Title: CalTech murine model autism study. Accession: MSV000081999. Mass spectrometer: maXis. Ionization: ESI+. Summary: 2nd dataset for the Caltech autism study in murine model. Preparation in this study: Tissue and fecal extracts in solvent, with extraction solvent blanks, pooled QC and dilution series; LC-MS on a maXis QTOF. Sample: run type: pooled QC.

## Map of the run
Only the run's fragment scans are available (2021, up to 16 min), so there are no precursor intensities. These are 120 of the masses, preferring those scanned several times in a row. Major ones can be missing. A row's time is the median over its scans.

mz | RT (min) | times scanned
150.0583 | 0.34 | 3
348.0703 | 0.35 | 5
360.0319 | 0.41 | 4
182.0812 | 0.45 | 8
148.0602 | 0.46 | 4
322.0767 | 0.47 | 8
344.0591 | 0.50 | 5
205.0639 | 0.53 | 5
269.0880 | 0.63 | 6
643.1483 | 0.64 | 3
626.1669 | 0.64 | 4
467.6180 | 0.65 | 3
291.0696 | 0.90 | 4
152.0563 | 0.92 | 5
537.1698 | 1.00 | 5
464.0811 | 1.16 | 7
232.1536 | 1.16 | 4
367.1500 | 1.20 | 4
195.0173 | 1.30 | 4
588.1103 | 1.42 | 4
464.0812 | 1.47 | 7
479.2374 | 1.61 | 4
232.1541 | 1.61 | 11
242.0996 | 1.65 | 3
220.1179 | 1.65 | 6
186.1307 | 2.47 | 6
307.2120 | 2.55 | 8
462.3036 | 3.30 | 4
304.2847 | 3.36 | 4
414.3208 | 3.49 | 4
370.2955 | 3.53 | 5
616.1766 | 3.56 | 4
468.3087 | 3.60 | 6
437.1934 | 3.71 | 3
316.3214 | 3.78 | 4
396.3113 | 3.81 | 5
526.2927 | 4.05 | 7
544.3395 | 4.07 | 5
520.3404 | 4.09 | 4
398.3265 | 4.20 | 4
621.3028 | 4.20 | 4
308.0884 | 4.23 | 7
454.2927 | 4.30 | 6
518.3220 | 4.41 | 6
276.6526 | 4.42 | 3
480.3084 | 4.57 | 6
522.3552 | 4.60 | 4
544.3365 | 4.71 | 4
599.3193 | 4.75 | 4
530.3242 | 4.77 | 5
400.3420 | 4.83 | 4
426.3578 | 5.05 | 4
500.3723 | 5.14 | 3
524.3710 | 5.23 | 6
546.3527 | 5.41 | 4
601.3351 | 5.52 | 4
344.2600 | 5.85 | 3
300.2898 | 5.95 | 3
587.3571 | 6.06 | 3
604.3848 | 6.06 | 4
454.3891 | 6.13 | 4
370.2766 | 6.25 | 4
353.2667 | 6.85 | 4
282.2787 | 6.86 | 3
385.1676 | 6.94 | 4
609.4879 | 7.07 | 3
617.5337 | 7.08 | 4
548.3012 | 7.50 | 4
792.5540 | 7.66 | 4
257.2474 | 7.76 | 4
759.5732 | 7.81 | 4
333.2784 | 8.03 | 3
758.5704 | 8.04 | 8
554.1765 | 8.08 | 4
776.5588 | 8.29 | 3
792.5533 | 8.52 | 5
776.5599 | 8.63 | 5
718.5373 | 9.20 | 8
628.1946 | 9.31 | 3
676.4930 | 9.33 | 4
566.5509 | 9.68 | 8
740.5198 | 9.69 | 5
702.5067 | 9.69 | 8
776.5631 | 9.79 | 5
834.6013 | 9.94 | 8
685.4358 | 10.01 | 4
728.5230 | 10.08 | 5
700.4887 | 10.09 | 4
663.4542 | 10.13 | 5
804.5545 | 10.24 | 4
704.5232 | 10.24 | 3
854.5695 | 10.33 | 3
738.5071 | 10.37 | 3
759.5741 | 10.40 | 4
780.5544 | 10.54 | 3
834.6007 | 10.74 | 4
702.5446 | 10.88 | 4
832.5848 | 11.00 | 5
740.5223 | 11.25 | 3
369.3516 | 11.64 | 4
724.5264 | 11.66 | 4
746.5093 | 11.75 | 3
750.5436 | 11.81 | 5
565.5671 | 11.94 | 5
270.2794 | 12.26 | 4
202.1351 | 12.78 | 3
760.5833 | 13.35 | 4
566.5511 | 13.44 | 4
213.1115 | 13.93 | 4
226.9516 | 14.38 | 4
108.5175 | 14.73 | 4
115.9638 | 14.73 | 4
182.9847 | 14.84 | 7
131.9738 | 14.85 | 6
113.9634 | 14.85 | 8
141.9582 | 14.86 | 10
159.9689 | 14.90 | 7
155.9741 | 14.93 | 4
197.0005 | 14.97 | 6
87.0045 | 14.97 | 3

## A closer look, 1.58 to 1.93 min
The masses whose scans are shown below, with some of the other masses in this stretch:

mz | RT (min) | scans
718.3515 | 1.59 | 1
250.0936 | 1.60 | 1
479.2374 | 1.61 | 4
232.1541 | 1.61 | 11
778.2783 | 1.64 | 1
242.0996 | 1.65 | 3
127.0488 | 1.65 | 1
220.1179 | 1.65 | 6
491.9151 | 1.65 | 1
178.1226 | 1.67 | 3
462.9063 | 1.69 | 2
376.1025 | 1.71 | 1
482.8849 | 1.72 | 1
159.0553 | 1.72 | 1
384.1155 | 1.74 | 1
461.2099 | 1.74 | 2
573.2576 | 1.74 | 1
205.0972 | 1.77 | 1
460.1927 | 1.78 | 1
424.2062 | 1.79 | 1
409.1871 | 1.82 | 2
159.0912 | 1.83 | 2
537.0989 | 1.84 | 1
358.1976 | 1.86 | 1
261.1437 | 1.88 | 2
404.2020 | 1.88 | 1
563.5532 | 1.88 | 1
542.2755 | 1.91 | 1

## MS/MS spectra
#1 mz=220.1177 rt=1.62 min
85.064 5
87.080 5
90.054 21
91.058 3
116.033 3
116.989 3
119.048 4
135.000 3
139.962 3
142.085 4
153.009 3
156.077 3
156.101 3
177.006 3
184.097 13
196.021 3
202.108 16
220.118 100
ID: Likely formula C9H17NO5 ([M+H]+, ion C9H18NO5+).
Ranked candidates for C9H17NO5 [M+H]+:
- pantothenic acid, CC(C)(CO)C(O)C(=O)NCCC(=O)O (0.33)
- other (0.67)
Peak formulas, by exact mass:
- 85.064 C5H9O+
- 87.080 C5H11O+
- 90.054 C3H8NO2+
- 119.048 C8H7O+
- 156.101 C8H14NO2+
- 184.097 C9H14NO3+
- 202.108 C9H16NO4+
- 220.118 C9H18NO5+ (precursor)

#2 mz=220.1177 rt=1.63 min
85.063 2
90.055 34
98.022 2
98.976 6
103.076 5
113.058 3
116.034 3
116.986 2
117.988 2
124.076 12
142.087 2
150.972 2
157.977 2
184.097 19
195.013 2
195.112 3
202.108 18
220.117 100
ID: Likely pantothenic acid, CC(C)(CO)C(O)C(=O)NCCC(=O)O (C9H17NO5, [M+H]+). Class: Organooxygen compounds. A better scan would help confirm this.
Ranked candidates for C9H17NO5 [M+H]+:
- pantothenic acid, CC(C)(CO)C(O)C(=O)NCCC(=O)O (0.86)
- other (0.14)
Peak formulas, by exact mass:
- 90.055 C3H8NO2+
- 103.076 C5H11O2+ from *C(O)C(C)(C)CO
- 116.034 C4H6NO3+ from *C(=O)NCCC(=O)O
- 124.076 C7H10NO+
- 184.097 C9H14NO3+
- 220.117 C9H18NO5+ (precursor)

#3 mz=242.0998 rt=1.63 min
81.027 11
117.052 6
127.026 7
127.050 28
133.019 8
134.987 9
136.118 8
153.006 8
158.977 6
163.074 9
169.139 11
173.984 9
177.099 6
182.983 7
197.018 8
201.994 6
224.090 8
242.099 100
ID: Comes out with scan 2, and together they fit one molecule, C9H17NO5, as [M+H]+ there and [M+Na]+ here. The ion is then C9H17NNaO5+.

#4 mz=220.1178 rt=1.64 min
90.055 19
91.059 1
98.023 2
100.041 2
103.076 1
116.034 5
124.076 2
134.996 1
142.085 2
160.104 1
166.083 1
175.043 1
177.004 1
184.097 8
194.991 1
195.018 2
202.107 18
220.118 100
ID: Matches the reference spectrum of pantothenic acid. Formula C9H17NO5, ion [M+H]+, structure CC(C)(CO)C(O)C(=O)NCCC(=O)O. Belongs to Organooxygen compounds.
Peak formulas, by exact mass:
- 90.055 C3H8NO2+
- 98.023 C4H4NO2+
- 103.076 C5H11O2+ from *C(O)C(C)(C)CO
- 116.034 C4H6NO3+ from *C(=O)NCCC(=O)O
- 124.076 C7H10NO+
- 142.085 C7H12NO2+
- 184.097 C9H14NO3+
- 202.107 C9H16NO4+
- 220.118 C9H18NO5+ (precursor)

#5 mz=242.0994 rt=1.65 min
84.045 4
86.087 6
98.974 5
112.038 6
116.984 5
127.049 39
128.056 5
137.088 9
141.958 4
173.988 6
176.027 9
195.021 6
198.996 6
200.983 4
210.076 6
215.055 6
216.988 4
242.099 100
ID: Comes out with scan 2, and the two masses fit one molecule, C9H17NO5, as [M+H]+ there and [M+Na]+ here. The ion is then C9H17NNaO5+.

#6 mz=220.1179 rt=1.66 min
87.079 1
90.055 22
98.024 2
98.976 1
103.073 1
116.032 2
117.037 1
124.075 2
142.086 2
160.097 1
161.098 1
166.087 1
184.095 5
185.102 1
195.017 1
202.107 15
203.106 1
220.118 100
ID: Neutral formula C9H17NO5 ([M+H]+); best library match pantothenic acid, SMILES CC(C)(CO)C(O)C(=O)NCCC(=O)O. Compound class: Organic oxygen compounds > Organooxygen compounds.
Peak formulas, by exact mass:
- 90.055 C3H8NO2+
- 98.024 C4H4NO2+
- 124.075 C7H10NO+
- 142.086 C7H12NO2+
- 160.097 C7H14NO3+ from *CNC(=O)C(O)C(C)(C)CO
- 166.087 C9H12NO2+
- 202.107 C9H16NO4+
- 220.118 C9H18NO5+ (precursor)

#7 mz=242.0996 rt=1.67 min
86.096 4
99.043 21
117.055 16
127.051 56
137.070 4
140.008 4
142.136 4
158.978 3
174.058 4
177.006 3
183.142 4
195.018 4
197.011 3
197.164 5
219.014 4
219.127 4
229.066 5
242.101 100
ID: Elutes with scan 2, and together they fit one molecule, C9H17NO5, as [M+H]+ there and [M+Na]+ here. Tentatively pantothenic acid, CC(C)(CO)C(O)C(=O)NCCC(=O)O (C9H17NO5, [M+Na]+). This ion alone may not settle the call.
Peak formulas, by exact mass:
- 86.096 C5H12N+
- 99.043 C5H7O2+
- 117.055 C5H9O3+
- 242.101 C9H17NNaO5+ (precursor)

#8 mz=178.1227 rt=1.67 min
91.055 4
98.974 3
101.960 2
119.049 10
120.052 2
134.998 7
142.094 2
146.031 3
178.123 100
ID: The ion is C11H16NO+.

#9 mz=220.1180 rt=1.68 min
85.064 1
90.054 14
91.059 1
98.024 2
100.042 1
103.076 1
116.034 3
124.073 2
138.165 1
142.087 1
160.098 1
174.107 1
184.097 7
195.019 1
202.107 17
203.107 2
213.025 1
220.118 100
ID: [M+H]+ of pantothenic acid (C9H17NO5); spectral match. CC(C)(CO)C(O)C(=O)NCCC(=O)O.
Peak formulas, by exact mass:
- 85.064 C5H9O+
- 90.054 C3H8NO2+
- 98.024 C4H4NO2+
- 103.076 C5H11O2+ from *C(O)C(C)(C)CO
- 116.034 C4H6NO3+ from *C(=O)NCCC(=O)O
- 142.087 C7H12NO2+
- 184.097 C9H14NO3+
- 202.107 C9H16NO4+
- 220.118 C9H18NO5+ (precursor)

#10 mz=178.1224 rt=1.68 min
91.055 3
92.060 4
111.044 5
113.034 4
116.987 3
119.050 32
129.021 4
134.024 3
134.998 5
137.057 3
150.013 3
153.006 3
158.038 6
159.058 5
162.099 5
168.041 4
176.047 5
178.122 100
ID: Ion formula probably C11H16NO+.

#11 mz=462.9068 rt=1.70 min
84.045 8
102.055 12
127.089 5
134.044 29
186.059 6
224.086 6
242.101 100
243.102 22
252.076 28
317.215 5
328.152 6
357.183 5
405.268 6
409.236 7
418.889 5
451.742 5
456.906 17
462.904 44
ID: Small ions: 102.055 C4H8NO2+, 84.045 C4H6NO+.

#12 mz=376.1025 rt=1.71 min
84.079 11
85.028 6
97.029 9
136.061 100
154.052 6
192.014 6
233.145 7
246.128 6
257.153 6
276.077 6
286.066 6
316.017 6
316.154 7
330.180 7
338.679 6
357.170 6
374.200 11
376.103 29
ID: Ion formula probably C12H19N5O7P+. A better scan would help confirm this.
Ranked candidates for C12H18N5O7P [M+H]+:
- CCOP(=O)(O)OCC1OC(n2cnc3c(N)ncnc32)C(O)C1O (0.23)
- COP(=O)(OC)OCC1OC(n2cnc3c(N)ncnc32)C(O)C1O (0.03)
- CCOC1C(O)C(COP(=O)(O)O)OC1n1cnc2c(N)ncnc21 (0.03)
- other (0.71)
Peak formulas, by exact mass:
- 85.028 C4H5O2+
- 97.029 C5H5O2+
- 376.103 C12H19N5O7P+ (precursor)

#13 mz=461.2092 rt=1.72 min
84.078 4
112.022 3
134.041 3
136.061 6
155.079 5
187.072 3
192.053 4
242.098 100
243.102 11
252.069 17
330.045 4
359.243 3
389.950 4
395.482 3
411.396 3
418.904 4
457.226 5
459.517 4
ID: Likely pantothenic acid, CC(C)(CO)C(O)C(=O)NCCC(=O)O (C9H17NO5, [2M+Na]+). This ion alone may not settle the call.
Peak formulas, by exact mass:
- 155.079 C5H12N2NaO2+
- 252.069 C6H15NNaO8+

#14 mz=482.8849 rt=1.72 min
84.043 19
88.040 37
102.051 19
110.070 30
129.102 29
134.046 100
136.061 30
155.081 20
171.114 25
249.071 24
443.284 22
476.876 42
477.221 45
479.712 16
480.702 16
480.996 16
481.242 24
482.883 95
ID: Small ions: 134.046 C5H4N5+, 129.102 C6H13N2O+.

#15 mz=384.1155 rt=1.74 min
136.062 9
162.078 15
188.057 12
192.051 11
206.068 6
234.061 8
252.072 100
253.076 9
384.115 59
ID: Putatively S-N6-succinyladenosine (C14H17N5O8, [M+H]+): C(O)C1OC(n2cnc3c(NC(CC(=O)O)C(=O)O)ncnc32)C(O)C1O.
Peak formulas, by exact mass:
- 136.062 C5H6N5+ protonated adenine
- 188.057 C8H6N5O+
- 252.072 C9H10N5O4+ from *n1cnc2c(NC(CC(=O)O)C(=O)O)ncnc21
- 384.115 C14H18N5O8+ (precursor)

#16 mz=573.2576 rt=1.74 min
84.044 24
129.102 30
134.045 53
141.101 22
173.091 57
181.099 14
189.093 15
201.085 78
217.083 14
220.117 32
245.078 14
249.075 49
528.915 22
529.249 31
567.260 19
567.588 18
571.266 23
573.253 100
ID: Small ions: 129.102 C6H13N2O+, 84.044 C4H6NO+. Commonly read as 84.044 (glutamate or glutamine fragment), though other structures fit.

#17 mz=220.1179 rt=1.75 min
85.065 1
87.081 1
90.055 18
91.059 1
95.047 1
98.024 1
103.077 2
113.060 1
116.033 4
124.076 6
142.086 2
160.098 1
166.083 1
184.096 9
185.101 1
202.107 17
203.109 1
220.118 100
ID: Putatively pantothenic acid (C9H17NO5, [M+H]+): OC(=O)CCNC(=O)C(O)C(C)(C)CO.
Peak formulas, by exact mass:
- 85.065 C5H9O+
- 87.081 C5H11O+
- 90.055 C3H8NO2+
- 98.024 C4H4NO2+
- 113.060 C6H9O2+
- 116.033 C4H6NO3+ from *C(=O)NCCC(=O)O
- 124.076 C7H10NO+
- 142.086 C7H12NO2+
- 184.096 C9H14NO3+
- 202.107 C9H16NO4+
- 220.118 C9H18NO5+ (precursor)

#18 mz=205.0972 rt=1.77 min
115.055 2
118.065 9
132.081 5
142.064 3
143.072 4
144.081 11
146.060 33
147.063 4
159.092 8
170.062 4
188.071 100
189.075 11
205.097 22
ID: C11H12N2O2, seen as [M+H]+. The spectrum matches Tryptophan, NC(Cc1c[nH]c2ccccc12)C(=O)O (MSI level 2). Ambiguous: O=C(O)CNCc1c[nH]c2ccccc12 fits too. Belongs to Organoheterocyclic compounds / Indoles and derivatives.
Peak formulas, by exact mass:
- 115.055 C9H7+
- 118.065 C8H8N+
- 132.081 C9H10N+
- 142.064 C10H8N+
- 144.081 C10H10N+
- 146.060 C9H8NO+
- 159.092 C10H11N2+
- 188.071 C11H10NO2+
- 205.097 C11H13N2O2+ (precursor)

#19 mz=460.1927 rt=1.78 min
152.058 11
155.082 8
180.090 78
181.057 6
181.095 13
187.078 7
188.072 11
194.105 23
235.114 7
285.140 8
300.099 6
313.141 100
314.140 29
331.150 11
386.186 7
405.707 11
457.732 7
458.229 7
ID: Tentatively 5-methyltetrahydrofolic acid, CN1c2c(nc(N)[nH]c2=O)NCC1CNc1ccc(C(=O)NC(CCC(=O)O)C(=O)O)cc1 (C20H25N7O6, [M+H]+). Class: Pteridines and derivatives.
Ranked candidates for C20H25N7O6 [M+H]+:
- 5-methyltetrahydrofolic acid, CN1c2c(nc(N)[nH]c2=O)NCC1CNc1ccc(C(=O)NC(CCC(=O)O)C(=O)O)cc1 (0.56)
- Nc1nc2c(c(=O)[nH]1)NC(CCNc1ccc(C(=O)NC(CCC(=O)O)C(=O)O)cc1)CN2 (0.07)
- other (0.37)
Peak formulas, by exact mass:
- 152.058 C7H8N2O2+•
- 180.090 C9H12N2O2+•
- 194.105 C10H14N2O2+•
- 235.114 C6H15N6O4+
- 313.141 C15H17N6O2+
- 314.140 C19H16N5+
- 331.150 C15H19N6O3+

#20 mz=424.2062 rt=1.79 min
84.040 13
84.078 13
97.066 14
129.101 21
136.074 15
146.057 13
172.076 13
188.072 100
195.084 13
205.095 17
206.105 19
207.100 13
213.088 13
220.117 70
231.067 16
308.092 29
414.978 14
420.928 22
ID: No annotation.

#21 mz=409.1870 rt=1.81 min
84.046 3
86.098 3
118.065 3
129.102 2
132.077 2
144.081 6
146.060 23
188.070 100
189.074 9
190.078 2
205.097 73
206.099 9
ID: Appears at about the same time as scan 18, and the two masses fit one molecule, C11H12N2O2, as [M+H]+ there and [2M+H]+ here. So this ion is probably C22H25N4O4+.
Peak formulas, by exact mass:
- 144.081 C10H10N+
- 146.060 C9H8NO+
- 188.070 C11H10NO2+
- 205.097 C11H13N2O2+

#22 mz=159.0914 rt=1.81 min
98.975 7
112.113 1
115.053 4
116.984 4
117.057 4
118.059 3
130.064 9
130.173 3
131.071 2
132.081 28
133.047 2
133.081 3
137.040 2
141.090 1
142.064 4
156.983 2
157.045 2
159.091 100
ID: Likely formula C10H10N2 ([M+H]+, ion C10H11N2+). A better scan would help confirm this.
Ranked candidates for C10H10N2 [M+H]+:
- 1,2,3,4-tetrahydropyrrolo[2,3-b]indole, c1ccc2c3c([nH]c2c1)NCC3 (0.35)
- 3-(aziridin-2-yl)-1H-indole, c1ccc2c(C3CN3)c[nH]c2c1 (0.09)
- 2-(1H-indol-3-yl)ethanimine, N=CCc1c[nH]c2ccccc12 (0.06)
- other (0.50)
Peak formulas, by exact mass:
- 115.053 C9H7+
- 117.057 C8H7N+•
- 130.064 C9H8N+
- 132.081 C9H10N+
- 142.064 C10H8N+
- 159.091 C10H11N2+ (precursor)

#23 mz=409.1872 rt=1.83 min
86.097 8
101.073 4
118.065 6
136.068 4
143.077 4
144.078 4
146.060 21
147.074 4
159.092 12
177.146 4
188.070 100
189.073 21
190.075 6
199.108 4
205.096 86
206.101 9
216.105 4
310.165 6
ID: Appears at about the same time as scan 18, and the two masses fit one molecule, C11H12N2O2, as [M+H]+ there and [2M+H]+ here. That would make the ion C22H25N4O4+.
Peak formulas, by exact mass:
- 86.097 C5H12N+
- 118.065 C8H8N+
- 146.060 C9H8NO+
- 159.092 C10H11N2+
- 188.070 C11H10NO2+

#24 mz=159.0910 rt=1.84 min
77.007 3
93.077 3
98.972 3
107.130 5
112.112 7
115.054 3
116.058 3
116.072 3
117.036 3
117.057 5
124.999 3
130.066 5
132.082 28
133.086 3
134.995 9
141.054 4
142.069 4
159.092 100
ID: The ion is C10H11N2+. A better scan would help confirm this.

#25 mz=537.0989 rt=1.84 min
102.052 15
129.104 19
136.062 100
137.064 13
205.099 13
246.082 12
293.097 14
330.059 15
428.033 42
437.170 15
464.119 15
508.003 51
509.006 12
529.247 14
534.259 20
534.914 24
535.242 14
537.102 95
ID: No confident match or formula.

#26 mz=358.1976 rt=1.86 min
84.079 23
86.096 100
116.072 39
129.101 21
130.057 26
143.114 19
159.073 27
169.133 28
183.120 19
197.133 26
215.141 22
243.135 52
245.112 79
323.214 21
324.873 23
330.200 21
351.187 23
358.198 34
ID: Ion formula probably C16H28N3O6+.

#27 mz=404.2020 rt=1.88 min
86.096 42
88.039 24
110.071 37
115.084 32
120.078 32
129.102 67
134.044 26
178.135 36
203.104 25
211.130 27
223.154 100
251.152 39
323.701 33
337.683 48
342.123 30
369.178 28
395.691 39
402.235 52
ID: Small ions: 129.102 C6H13N2O+, 110.071 C5H8N3+, 88.039 C3H6NO2+, 86.096 C5H12N+. Commonly read as 110.071 (histidine immonium), 86.096 (leucine or isoleucine immonium), though other structures fit.

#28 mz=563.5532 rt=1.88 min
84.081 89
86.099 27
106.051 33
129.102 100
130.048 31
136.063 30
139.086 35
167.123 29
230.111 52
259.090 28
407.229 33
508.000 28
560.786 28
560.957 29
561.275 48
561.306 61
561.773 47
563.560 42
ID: Small ions: 129.102 C6H13N2O+, 84.081 C5H10N+. Commonly read as 84.081 (lysine or pipecolate immonium), though other structures fit.

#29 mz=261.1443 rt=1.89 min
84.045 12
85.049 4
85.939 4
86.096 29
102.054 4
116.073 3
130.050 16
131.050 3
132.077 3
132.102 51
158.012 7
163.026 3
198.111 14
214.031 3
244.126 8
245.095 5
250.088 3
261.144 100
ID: Tentatively gamma-Glutamylleucine, CC(C)CC(NC(=O)CCC(N)C(=O)O)C(=O)O or a related isomer (C11H20N2O5, [M+H]+). Class: Carboxylic acids and derivatives.
Ranked candidates for C11H20N2O5 [M+H]+:
- gamma-Glutamylleucine, CC(C)CC(NC(=O)CCC(N)C(=O)O)C(=O)O (0.34)
- gamma-Glu-Ile, CCC(C)C(NC(=O)CCC(N)C(=O)O)C(=O)O (0.20)
- Glu-Leu, CC(C)CC(NC(=O)C(N)CCC(=O)O)C(=O)O (0.06)
- 2-[[(4S)-4-amino-4-carboxybutanoyl]amino]hexanoic acid, CCCCC(NC(=O)CCC(N)C(=O)O)C(=O)O (0.03)
- other (0.37)
Peak formulas, by exact mass:
- 84.045 C4H6NO+
- 86.096 C5H12N+
- 102.054 C4H8NO2+
- 130.050 C5H8NO3+
- 131.050 C9H7O+
- 132.102 C6H14NO2+
- 198.111 C10H16NO3+
- 261.144 C11H21N2O5+ (precursor)

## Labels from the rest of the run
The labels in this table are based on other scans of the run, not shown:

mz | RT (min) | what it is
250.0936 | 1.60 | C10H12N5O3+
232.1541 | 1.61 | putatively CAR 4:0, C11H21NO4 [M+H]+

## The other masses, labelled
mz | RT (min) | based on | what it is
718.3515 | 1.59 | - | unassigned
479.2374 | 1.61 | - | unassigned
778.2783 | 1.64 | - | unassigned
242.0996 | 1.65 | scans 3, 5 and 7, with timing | probably [M+Na]+ of the molecule that gives 220.1179 (likely pantothenic acid)
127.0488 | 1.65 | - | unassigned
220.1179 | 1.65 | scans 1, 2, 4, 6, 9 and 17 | likely pantothenic acid, C9H17NO5 [M+H]+
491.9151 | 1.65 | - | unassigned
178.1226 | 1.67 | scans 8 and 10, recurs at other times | probably C11H16NO+ (perhaps background, or a peak's tail)
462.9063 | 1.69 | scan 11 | unassigned
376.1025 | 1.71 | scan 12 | tentatively C12H19N5O7P+
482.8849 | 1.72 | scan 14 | unassigned
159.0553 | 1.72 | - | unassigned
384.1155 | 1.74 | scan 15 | putatively S-N6-succinyladenosine, C14H17N5O8 [M+H]+
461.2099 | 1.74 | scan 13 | likely pantothenic acid, C9H17NO5 [2M+Na]+
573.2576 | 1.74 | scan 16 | unassigned
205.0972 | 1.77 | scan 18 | putatively Tryptophan or an isomer, C11H12N2O2 [M+H]+
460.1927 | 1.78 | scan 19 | tentatively 5-methyltetrahydrofolic acid, C20H25N7O6 [M+H]+
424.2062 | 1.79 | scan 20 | unassigned
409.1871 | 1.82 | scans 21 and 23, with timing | probably [2M+H]+ of the molecule that gives 205.0972 (putatively Tryptophan or an isomer)
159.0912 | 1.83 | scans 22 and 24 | probably C10H10N2 [M+H]+
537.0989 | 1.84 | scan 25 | unassigned
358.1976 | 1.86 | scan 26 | tentatively C16H28N3O6+
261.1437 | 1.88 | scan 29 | tentatively gamma-Glutamylleucine or an isomer, C11H20N2O5 [M+H]+
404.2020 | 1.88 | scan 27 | unassigned
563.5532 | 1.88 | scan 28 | unassigned
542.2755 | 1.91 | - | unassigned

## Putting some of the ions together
- At 1.65 min, 2 masses probably come from one molecule, likely pantothenic acid (C9H17NO5): 220.1179 [M+H]+ and 242.0996 [M+Na]+.
- At 1.77 min, 2 masses probably come from one molecule, putatively Tryptophan or an isomer (C11H12N2O2): 205.0972 [M+H]+ and 409.1871 [2M+H]+.